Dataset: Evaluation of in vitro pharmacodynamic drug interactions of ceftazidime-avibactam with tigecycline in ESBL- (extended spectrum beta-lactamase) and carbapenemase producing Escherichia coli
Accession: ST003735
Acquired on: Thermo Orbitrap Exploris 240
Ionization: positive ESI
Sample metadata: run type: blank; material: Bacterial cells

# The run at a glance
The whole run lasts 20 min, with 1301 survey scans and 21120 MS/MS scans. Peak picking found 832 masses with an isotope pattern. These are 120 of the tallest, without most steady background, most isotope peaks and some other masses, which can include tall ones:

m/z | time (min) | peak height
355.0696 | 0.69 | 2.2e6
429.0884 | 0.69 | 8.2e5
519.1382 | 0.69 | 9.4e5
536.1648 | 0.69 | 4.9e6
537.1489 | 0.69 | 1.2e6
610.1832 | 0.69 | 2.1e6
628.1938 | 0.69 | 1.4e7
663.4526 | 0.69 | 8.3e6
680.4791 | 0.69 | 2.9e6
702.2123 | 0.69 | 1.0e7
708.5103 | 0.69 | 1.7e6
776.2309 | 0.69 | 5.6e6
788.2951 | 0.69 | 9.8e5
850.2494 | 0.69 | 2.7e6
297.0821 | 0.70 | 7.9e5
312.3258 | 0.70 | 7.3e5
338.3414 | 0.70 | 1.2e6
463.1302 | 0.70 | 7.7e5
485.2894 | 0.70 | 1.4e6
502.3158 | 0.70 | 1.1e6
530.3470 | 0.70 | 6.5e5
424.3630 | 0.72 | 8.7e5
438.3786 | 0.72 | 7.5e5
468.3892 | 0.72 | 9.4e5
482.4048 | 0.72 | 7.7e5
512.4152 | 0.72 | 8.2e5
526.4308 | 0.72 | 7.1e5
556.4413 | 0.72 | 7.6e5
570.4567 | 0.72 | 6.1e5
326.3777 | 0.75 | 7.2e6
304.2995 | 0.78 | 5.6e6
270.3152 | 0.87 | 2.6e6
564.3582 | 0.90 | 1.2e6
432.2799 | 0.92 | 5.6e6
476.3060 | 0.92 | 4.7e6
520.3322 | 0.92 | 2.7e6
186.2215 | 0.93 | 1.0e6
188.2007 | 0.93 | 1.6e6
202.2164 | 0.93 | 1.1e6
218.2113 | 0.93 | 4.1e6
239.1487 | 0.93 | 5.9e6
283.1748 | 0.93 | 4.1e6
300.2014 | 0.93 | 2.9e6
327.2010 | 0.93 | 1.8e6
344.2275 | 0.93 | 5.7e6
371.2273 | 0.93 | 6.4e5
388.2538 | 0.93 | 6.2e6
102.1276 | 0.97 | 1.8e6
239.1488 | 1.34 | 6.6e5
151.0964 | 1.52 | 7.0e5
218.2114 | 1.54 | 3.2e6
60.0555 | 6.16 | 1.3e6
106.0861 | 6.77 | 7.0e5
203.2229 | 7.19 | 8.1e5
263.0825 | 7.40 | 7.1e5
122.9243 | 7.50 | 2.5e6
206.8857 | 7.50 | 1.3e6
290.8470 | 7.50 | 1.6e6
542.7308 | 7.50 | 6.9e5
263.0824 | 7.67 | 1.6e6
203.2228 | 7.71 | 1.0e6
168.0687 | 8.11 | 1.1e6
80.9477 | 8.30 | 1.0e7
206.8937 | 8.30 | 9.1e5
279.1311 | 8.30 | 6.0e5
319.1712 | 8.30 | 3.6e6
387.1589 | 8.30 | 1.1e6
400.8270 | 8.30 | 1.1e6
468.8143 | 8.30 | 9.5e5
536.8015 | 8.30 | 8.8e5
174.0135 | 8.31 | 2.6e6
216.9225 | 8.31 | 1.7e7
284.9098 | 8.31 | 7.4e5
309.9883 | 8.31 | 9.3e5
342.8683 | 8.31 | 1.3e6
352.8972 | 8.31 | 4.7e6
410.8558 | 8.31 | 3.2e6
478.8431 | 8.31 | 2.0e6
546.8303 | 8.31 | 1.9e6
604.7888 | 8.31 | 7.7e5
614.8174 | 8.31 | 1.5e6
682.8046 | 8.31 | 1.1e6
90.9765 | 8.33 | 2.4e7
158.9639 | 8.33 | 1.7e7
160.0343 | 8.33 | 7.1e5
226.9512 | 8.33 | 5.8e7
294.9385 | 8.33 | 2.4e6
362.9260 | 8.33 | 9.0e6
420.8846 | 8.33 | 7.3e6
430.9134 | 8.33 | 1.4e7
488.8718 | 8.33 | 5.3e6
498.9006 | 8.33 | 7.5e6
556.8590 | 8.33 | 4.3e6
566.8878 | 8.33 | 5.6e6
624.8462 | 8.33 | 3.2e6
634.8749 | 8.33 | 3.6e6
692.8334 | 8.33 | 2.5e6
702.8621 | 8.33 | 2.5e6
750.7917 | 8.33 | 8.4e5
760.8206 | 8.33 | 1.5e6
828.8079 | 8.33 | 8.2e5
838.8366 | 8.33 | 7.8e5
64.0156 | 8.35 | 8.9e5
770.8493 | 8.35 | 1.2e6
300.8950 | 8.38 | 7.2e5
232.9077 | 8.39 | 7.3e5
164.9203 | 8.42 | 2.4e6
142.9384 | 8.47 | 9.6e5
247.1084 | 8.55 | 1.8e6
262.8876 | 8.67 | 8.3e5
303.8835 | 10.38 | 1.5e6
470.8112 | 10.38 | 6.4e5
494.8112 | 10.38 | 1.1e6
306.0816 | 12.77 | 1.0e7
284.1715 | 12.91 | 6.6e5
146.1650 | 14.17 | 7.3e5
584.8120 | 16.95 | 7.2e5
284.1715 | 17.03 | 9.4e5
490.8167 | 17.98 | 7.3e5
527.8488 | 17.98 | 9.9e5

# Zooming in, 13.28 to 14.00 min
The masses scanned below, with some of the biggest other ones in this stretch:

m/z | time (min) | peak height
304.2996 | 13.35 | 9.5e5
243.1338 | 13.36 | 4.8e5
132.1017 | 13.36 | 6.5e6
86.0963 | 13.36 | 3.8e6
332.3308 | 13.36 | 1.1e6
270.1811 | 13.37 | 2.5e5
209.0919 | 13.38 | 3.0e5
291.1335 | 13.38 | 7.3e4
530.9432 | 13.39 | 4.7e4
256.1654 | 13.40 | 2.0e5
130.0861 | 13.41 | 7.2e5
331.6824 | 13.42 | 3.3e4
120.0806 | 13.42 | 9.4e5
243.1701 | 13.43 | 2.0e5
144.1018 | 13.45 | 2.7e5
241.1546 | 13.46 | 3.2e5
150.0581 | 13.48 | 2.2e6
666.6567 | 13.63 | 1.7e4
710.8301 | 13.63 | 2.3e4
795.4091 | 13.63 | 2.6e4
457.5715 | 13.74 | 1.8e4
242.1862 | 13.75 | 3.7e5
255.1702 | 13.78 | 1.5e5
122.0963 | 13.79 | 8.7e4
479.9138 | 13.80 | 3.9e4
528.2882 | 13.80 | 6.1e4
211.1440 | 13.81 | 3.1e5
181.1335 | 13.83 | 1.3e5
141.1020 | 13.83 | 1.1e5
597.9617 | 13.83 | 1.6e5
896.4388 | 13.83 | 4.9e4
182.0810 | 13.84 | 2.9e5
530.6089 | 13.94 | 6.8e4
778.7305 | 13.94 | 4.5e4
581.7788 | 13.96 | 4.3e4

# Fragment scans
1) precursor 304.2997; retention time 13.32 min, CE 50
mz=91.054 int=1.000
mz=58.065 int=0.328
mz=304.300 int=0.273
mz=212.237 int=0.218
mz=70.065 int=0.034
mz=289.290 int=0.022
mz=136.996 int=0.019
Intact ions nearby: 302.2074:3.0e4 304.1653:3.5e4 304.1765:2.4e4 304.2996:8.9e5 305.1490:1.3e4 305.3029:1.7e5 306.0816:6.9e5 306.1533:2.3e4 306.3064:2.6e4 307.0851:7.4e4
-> The ion is C21H38N+.
Peak assignments:
  58.065 C3H8N+
  91.054 C7H7+
  212.237 C14H30N+
  304.300 C21H38N+ (precursor)

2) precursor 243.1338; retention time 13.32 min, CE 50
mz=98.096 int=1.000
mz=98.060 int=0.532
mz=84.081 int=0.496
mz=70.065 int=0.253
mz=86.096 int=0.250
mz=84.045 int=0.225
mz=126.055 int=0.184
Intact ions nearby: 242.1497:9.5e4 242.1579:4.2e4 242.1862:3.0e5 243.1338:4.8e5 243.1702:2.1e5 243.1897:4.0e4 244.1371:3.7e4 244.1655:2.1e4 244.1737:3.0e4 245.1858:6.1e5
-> The ion is C11H19N2O4+.
Peak assignments:
  70.065 C4H8N+
  84.045 C4H6NO+
  84.081 C5H10N+
  86.096 C5H12N+
  98.060 C5H8NO+
  98.096 C6H12N+
  126.055 C6H8NO2+

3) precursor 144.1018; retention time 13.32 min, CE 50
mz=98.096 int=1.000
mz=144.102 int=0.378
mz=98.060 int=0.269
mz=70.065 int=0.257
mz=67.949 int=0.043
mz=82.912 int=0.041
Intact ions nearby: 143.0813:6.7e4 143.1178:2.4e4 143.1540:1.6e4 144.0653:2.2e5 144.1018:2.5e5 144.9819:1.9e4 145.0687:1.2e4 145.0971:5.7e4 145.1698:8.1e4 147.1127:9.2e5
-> The ion is C7H14NO2+. Class: Carboxylic acids and derivatives.
Peak assignments:
  70.065 C4H8N+
  98.060 C5H8NO+
  98.096 C6H12N+
  144.102 C7H14NO2+ (precursor)

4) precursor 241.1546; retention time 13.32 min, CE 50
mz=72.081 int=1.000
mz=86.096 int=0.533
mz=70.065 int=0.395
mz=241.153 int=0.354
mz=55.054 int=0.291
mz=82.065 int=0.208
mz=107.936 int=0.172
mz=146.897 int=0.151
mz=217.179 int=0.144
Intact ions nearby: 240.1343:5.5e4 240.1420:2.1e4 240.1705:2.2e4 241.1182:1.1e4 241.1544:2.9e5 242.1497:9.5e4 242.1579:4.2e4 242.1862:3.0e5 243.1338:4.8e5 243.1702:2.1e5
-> The ion is C12H21N2O3+. Class: Carboxylic acids and derivatives.
Peak assignments:
  55.054 C4H7+
  70.065 C4H8N+
  72.081 C4H10N+
  82.065 C5H8N+
  86.096 C5H12N+
  241.153 C12H21N2O3+ (precursor)

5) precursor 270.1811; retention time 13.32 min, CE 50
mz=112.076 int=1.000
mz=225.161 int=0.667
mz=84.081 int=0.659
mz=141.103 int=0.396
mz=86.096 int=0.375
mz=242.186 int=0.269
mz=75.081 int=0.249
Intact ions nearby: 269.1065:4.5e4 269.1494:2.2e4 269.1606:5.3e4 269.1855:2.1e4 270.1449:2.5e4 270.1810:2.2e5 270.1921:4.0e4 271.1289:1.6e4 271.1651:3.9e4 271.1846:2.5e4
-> The ion is C13H24N3O3+. Class: Carboxylic acids and derivatives.
Peak assignments:
  75.081 C4H11O+
  84.081 C5H10N+
  86.096 C5H12N+
  112.076 C6H10NO+
  141.103 C7H13N2O+
  242.186 C12H24N3O2+

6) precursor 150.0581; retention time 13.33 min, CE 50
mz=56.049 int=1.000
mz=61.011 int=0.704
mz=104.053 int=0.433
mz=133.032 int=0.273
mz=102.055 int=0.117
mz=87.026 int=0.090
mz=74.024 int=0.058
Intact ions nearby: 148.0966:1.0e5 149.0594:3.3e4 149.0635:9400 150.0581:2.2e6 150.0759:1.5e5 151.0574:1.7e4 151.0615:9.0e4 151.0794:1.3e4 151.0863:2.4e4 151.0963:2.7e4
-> Putatively Methionine (C5H11NO2S, [M+H]+): CSCCC(N)C(=O)O.
Peak assignments:
  56.049 C3H6N+
  61.011 C2H5S+
  74.024 C2H4NO2+
  87.026 C4H7S+
  102.055 C4H8NO2+
  104.053 C4H10NS+
  133.032 C5H9O2S+

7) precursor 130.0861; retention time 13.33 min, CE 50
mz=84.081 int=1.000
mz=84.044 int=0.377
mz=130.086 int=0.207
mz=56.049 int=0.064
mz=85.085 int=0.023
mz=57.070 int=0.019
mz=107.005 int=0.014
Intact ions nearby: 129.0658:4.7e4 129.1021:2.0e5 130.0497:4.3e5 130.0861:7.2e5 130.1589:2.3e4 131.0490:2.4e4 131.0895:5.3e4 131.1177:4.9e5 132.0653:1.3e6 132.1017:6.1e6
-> The ion is C6H12NO2+.
Peak assignments:
  56.049 C3H6N+
  84.044 C4H6NO+
  84.081 C5H10N+
  130.086 C6H12NO2+ (precursor)

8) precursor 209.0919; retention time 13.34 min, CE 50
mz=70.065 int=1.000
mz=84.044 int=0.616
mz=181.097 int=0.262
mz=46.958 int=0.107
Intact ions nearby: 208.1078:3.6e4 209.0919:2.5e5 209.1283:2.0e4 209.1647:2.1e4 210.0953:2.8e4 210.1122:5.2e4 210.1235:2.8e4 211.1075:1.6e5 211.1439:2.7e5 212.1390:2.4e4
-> The ion is C10H13N2O3+. Class: Carboxylic acids and derivatives.
Structure candidates, most likely first:
  1,7-diazatricyclo[7.3.0.03,7]dodecane-2,6,8-trione, O=C1C2CCC(=O)N2C(=O)C2CCCN12 as [M+H]+ (0.21)
  Cyclo(Pro-Glu), O=C(O)CCC1NC(=O)C2CCCN2C1=O as [M+H-H2O]+ (0.10)
  PyroGlu-Pro, O=C1CCC(C(=O)N2CCCC2C(=O)O)N1 as [M+H-H2O]+ (0.06)
  other (0.63)
Peak assignments:
  70.065 C4H8N+
  84.044 C4H6NO+
  181.097 C9H13N2O2+

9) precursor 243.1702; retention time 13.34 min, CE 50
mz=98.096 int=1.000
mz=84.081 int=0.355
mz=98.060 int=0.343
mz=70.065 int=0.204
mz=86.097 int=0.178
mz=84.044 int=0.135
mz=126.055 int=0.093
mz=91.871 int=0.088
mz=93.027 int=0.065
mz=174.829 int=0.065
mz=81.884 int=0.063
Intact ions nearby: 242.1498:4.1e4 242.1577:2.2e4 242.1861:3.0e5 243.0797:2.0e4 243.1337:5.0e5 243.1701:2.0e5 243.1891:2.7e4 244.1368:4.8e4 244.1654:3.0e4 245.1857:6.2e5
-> The ion is C12H23N2O3+.
Peak assignments:
  70.065 C4H8N+
  84.044 C4H6NO+
  84.081 C5H10N+
  86.097 C5H12N+
  98.060 C5H8NO+
  98.096 C6H12N+
  126.055 C6H8NO2+

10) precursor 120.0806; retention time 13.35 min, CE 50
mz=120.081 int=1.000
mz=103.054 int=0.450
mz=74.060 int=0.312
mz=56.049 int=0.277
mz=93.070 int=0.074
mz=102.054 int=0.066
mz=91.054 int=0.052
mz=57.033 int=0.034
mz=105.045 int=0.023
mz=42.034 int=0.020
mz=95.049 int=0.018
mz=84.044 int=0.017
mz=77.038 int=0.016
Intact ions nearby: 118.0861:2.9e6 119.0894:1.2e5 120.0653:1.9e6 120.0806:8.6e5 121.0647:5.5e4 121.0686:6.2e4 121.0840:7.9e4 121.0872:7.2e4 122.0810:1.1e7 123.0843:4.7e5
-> The ion is C8H10N+. Possibly formed in the source.
Peak assignments:
  42.034 C2H4N+
  56.049 C3H6N+
  91.054 C7H7+
  93.070 C7H9+
  103.054 C8H7+
  120.081 C8H10N+ (precursor)

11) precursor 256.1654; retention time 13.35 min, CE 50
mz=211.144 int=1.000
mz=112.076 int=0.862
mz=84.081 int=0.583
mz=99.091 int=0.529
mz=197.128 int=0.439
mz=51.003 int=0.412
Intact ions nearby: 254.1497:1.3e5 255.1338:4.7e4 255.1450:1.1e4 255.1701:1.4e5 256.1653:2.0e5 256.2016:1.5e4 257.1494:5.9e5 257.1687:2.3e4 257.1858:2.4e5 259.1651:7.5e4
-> Best ion formula, uncertain: C12H22N3O3+.
Peak assignments:
  84.081 C5H10N+
  99.091 C5H11N2+
  112.076 C6H10NO+
  197.128 C10H17N2O2+
  211.144 C11H19N2O2+

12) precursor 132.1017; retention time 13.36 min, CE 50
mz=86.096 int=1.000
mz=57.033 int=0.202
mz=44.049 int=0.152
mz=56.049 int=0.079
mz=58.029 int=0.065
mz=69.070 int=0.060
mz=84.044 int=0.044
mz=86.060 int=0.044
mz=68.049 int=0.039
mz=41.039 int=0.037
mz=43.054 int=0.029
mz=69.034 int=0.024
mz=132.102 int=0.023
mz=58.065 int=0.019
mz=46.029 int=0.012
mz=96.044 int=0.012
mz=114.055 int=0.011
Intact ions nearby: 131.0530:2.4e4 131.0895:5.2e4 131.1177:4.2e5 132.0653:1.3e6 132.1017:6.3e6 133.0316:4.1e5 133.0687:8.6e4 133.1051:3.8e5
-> [M+H]+ of C6H13NO2. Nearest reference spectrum Leucine, CC(C)CC(N)C(=O)O; the fit is partial, so an isomer is as likely. The isomer Norleucine (CCCCC(N)C(=O)O) fits about as well.
Peak assignments:
  41.039 C3H5+
  43.054 C3H7+
  44.049 C2H6N+
  69.070 C5H9+
  86.096 C5H12N+
  132.102 C6H14NO2+ (precursor)

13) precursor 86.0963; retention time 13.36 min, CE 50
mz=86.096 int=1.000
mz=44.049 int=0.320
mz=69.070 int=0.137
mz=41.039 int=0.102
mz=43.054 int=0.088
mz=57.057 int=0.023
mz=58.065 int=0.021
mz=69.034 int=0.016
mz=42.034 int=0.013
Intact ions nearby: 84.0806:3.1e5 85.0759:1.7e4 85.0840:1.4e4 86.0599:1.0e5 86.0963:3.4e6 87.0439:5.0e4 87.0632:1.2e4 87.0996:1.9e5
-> The ion is C5H12N+. Possibly formed in the source.
Peak assignments:
  41.039 C3H5+
  42.034 C2H4N+
  43.054 C3H7+
  44.049 C2H6N+
  58.065 C3H8N+
  69.070 C5H9+
  86.096 C5H12N+ (precursor)

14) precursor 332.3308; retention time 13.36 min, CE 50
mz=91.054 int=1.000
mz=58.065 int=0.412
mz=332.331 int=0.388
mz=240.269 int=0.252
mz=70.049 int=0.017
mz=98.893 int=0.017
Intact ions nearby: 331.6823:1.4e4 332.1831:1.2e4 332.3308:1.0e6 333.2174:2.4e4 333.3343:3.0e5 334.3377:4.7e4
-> Benzyl-dimethyl-tetradecylammonium, CCCCCCCCCCCCCC[N+](C)(C)Cc1ccccc1 or a close isomer (C23H42N, [M]+). Class: Benzene and substituted derivatives.
Peak assignments:
  58.065 C3H8N+
  91.054 C7H7+
  240.269 C16H34N+
  332.331 C23H42N+ (precursor)

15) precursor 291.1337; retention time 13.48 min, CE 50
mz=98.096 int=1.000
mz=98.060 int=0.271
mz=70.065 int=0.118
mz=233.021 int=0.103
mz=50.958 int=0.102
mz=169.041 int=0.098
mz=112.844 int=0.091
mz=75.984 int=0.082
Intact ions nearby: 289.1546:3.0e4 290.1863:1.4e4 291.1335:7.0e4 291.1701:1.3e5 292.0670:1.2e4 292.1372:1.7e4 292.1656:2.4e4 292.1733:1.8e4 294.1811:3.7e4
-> Likely formula C15H18N2O4 ([M+H]+, ion C15H19N2O4+). The spectrum may be mixed.
Peak assignments:
  70.065 C4H8N+
  98.060 C5H8NO+
  98.096 C6H12N+

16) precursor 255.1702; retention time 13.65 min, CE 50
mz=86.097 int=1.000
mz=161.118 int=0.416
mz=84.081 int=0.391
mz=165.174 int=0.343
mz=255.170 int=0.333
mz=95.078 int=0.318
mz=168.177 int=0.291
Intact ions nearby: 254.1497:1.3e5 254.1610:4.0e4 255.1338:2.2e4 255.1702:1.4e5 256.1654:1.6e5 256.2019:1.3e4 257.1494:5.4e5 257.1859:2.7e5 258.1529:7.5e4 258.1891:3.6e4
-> Best ion formula, uncertain: C13H23N2O3+. A better scan would help confirm this.
Peak assignments:
  84.081 C5H10N+
  86.097 C5H12N+
  161.118 C8H17O3+
  255.170 C13H23N2O3+ (precursor)

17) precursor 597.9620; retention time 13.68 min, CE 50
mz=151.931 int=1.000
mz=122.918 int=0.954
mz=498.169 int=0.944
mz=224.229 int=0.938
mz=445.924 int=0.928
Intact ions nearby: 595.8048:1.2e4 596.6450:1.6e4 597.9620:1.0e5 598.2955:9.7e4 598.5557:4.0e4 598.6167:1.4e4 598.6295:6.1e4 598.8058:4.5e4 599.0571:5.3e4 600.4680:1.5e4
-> Reads as inorganic or metal-containing ion.

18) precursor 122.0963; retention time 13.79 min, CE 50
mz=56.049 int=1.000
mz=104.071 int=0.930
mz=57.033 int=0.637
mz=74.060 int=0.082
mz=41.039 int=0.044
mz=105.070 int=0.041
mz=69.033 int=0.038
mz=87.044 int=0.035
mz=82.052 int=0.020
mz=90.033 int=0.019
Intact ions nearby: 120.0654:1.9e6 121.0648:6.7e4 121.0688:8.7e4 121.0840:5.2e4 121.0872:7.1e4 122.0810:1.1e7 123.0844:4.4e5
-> The ion is C8H12N+. The spectrum may be mixed.

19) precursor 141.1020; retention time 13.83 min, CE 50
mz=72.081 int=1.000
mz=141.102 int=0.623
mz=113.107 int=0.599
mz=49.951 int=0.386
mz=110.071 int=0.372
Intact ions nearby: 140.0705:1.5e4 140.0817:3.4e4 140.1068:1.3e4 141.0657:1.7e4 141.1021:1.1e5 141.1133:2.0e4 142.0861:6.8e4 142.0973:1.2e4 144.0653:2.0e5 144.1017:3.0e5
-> The ion is C7H13N2O+.
Peak assignments:
  72.081 C4H10N+
  113.107 C6H13N2+
  141.102 C7H13N2O+ (precursor)

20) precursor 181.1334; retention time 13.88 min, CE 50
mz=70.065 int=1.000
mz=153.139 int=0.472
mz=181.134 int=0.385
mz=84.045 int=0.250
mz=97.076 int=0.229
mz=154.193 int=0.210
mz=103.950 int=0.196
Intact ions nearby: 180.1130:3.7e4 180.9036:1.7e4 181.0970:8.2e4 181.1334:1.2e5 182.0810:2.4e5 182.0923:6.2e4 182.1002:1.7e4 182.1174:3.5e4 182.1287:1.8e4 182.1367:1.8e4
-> The ion is C10H17N2O+.
Peak assignments:
  70.065 C4H8N+
  84.045 C4H6NO+
  97.076 C5H9N2+
  153.139 C9H17N2+
  181.134 C10H17N2O+ (precursor)

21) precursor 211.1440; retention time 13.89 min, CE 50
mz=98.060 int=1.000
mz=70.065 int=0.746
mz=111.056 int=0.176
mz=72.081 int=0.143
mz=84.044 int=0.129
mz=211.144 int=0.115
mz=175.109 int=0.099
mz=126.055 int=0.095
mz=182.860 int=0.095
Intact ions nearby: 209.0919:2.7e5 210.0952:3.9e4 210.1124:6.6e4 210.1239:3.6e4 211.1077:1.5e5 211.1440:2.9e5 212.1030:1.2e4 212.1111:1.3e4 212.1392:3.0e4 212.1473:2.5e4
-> The ion is C11H19N2O2+. Class: Carboxylic acids and derivatives.
Peak assignments:
  70.065 C4H8N+
  72.081 C4H10N+
  84.044 C4H6NO+
  98.060 C5H8NO+
  111.056 C5H7N2O+
  126.055 C6H8NO2+
  211.144 C11H19N2O2+ (precursor)

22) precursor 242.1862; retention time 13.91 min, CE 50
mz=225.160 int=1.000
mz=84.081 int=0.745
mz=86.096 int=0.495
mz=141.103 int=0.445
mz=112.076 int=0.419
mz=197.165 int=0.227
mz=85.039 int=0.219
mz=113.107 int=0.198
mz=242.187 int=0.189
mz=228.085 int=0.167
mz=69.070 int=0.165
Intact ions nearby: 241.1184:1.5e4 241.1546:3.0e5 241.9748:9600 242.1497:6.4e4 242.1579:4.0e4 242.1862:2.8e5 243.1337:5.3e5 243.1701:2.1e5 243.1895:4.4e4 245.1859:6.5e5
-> Likely formula C12H23N3O2 ([M+H]+, ion C12H24N3O2+).
Structure candidates for C12H23N3O2 [M+H]+, most likely first:
  3-(4-aminobutyl)-6-(2-methylpropyl)piperazine-2,5-dione, CC(C)CC1NC(=O)C(CCCCN)NC1=O (0.34)
  3-(4-aminobutyl)-6-[(2S)-butan-2-yl]piperazine-2,5-dione, CCC(C)C1NC(=O)C(CCCCN)NC1=O (in silico) (0.12)
  other (0.54)
Peak assignments:
  69.070 C5H9+
  84.081 C5H10N+
  85.039 C3H5N2O+
  86.096 C5H12N+
  112.076 C6H10NO+
  113.107 C6H13N2+
  141.103 C7H13N2O+
  197.165 C11H21N2O+
  225.160 C12H21N2O2+
  242.187 C12H24N3O2+ (precursor)

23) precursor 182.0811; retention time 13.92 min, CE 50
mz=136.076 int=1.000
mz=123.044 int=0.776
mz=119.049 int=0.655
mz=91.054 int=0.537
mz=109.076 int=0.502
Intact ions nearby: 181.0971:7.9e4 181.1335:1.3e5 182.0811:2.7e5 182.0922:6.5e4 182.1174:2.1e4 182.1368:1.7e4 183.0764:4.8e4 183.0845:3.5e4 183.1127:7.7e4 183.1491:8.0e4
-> Tyrosine, NC(Cc1ccc(O)cc1)C(=O)O; C9H11NO3, [M+H]+. No standard was run.
Structure candidates for C9H11NO3 [M+H]+, most likely first:
  Tyrosine, NC(Cc1ccc(O)cc1)C(=O)O (0.93)
  other (0.07)
Peak assignments:
  91.054 C7H7+ benzyl/tropylium
  119.049 C8H7O+
  123.044 C7H7O2+
  136.076 C8H10NO+ tyrosine immonium

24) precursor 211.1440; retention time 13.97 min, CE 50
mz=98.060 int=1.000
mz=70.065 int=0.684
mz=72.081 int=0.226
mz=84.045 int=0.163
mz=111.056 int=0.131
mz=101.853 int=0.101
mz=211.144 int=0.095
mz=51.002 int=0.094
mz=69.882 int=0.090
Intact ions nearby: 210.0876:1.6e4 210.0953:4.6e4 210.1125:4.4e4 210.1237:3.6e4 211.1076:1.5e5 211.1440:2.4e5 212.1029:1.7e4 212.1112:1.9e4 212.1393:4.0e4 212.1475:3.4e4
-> The ion is C11H19N2O2+. Class: Carboxylic acids and derivatives.
Peak assignments:
  70.065 C4H8N+
  72.081 C4H10N+
  84.045 C4H6NO+
  98.060 C5H8NO+
  111.056 C5H7N2O+
  211.144 C11H19N2O2+ (precursor)

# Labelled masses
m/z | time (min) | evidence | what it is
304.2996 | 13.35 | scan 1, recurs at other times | C21H38N+ (perhaps background, or a peak's tail)
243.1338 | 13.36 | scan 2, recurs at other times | C11H19N2O4+ (perhaps background, or a peak's tail)
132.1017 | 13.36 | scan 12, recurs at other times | tentatively Leucine or an isomer, C6H13NO2 [M+H]+ (perhaps background, or a peak's tail)
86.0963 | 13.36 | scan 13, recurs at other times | C5H12N+ (perhaps background, or a peak's tail)
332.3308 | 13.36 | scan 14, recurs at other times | Benzyl-dimethyl-tetradecylammonium or an isomer, C23H42N [M]+, usually a lab contaminant (perhaps background, or a peak's tail)
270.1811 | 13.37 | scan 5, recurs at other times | C13H24N3O3+ (perhaps background, or a peak's tail)
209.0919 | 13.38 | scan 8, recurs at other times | C10H13N2O3+ (perhaps background, or a peak's tail)
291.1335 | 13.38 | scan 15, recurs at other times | probably C15H18N2O4 [M+H]+ (the spectrum may be mixed) (perhaps background, or a peak's tail)
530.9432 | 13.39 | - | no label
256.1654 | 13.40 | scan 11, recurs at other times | tentatively C12H22N3O3+ (perhaps background, or a peak's tail)
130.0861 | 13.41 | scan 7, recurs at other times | C6H12NO2+ (perhaps background, or a peak's tail)
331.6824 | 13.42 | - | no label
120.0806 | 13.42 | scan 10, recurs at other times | C8H10N+ (perhaps background, or a peak's tail)
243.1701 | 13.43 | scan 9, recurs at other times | C12H23N2O3+ (perhaps background, or a peak's tail)
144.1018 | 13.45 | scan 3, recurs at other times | C7H14NO2+ (perhaps background, or a peak's tail)
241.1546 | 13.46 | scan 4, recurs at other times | C12H21N2O3+ (perhaps background, or a peak's tail)
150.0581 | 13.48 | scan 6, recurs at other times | putatively Methionine, C5H11NO2S [M+H]+ (perhaps background, or a peak's tail)
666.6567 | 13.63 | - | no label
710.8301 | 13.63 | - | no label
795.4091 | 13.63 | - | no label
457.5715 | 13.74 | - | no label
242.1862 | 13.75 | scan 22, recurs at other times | probably C12H23N3O2 [M+H]+ (perhaps background, or a peak's tail)
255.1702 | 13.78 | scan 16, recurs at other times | tentatively C13H23N2O3+ (perhaps background, or a peak's tail)
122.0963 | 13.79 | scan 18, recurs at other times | probably C8H12N+ (the spectrum may be mixed) (perhaps background, or a peak's tail)
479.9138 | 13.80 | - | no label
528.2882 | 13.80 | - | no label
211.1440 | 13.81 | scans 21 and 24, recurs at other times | C11H19N2O2+ (perhaps background, or a peak's tail)
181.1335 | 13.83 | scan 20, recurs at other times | C10H17N2O+ (perhaps background, or a peak's tail)
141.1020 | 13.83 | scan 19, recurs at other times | C7H13N2O+ (perhaps background, or a peak's tail)
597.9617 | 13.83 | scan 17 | probably an inorganic or metal-containing ion
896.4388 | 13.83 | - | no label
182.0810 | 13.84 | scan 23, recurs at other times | Tyrosine, C9H11NO3 [M+H]+ (perhaps background, or a peak's tail)
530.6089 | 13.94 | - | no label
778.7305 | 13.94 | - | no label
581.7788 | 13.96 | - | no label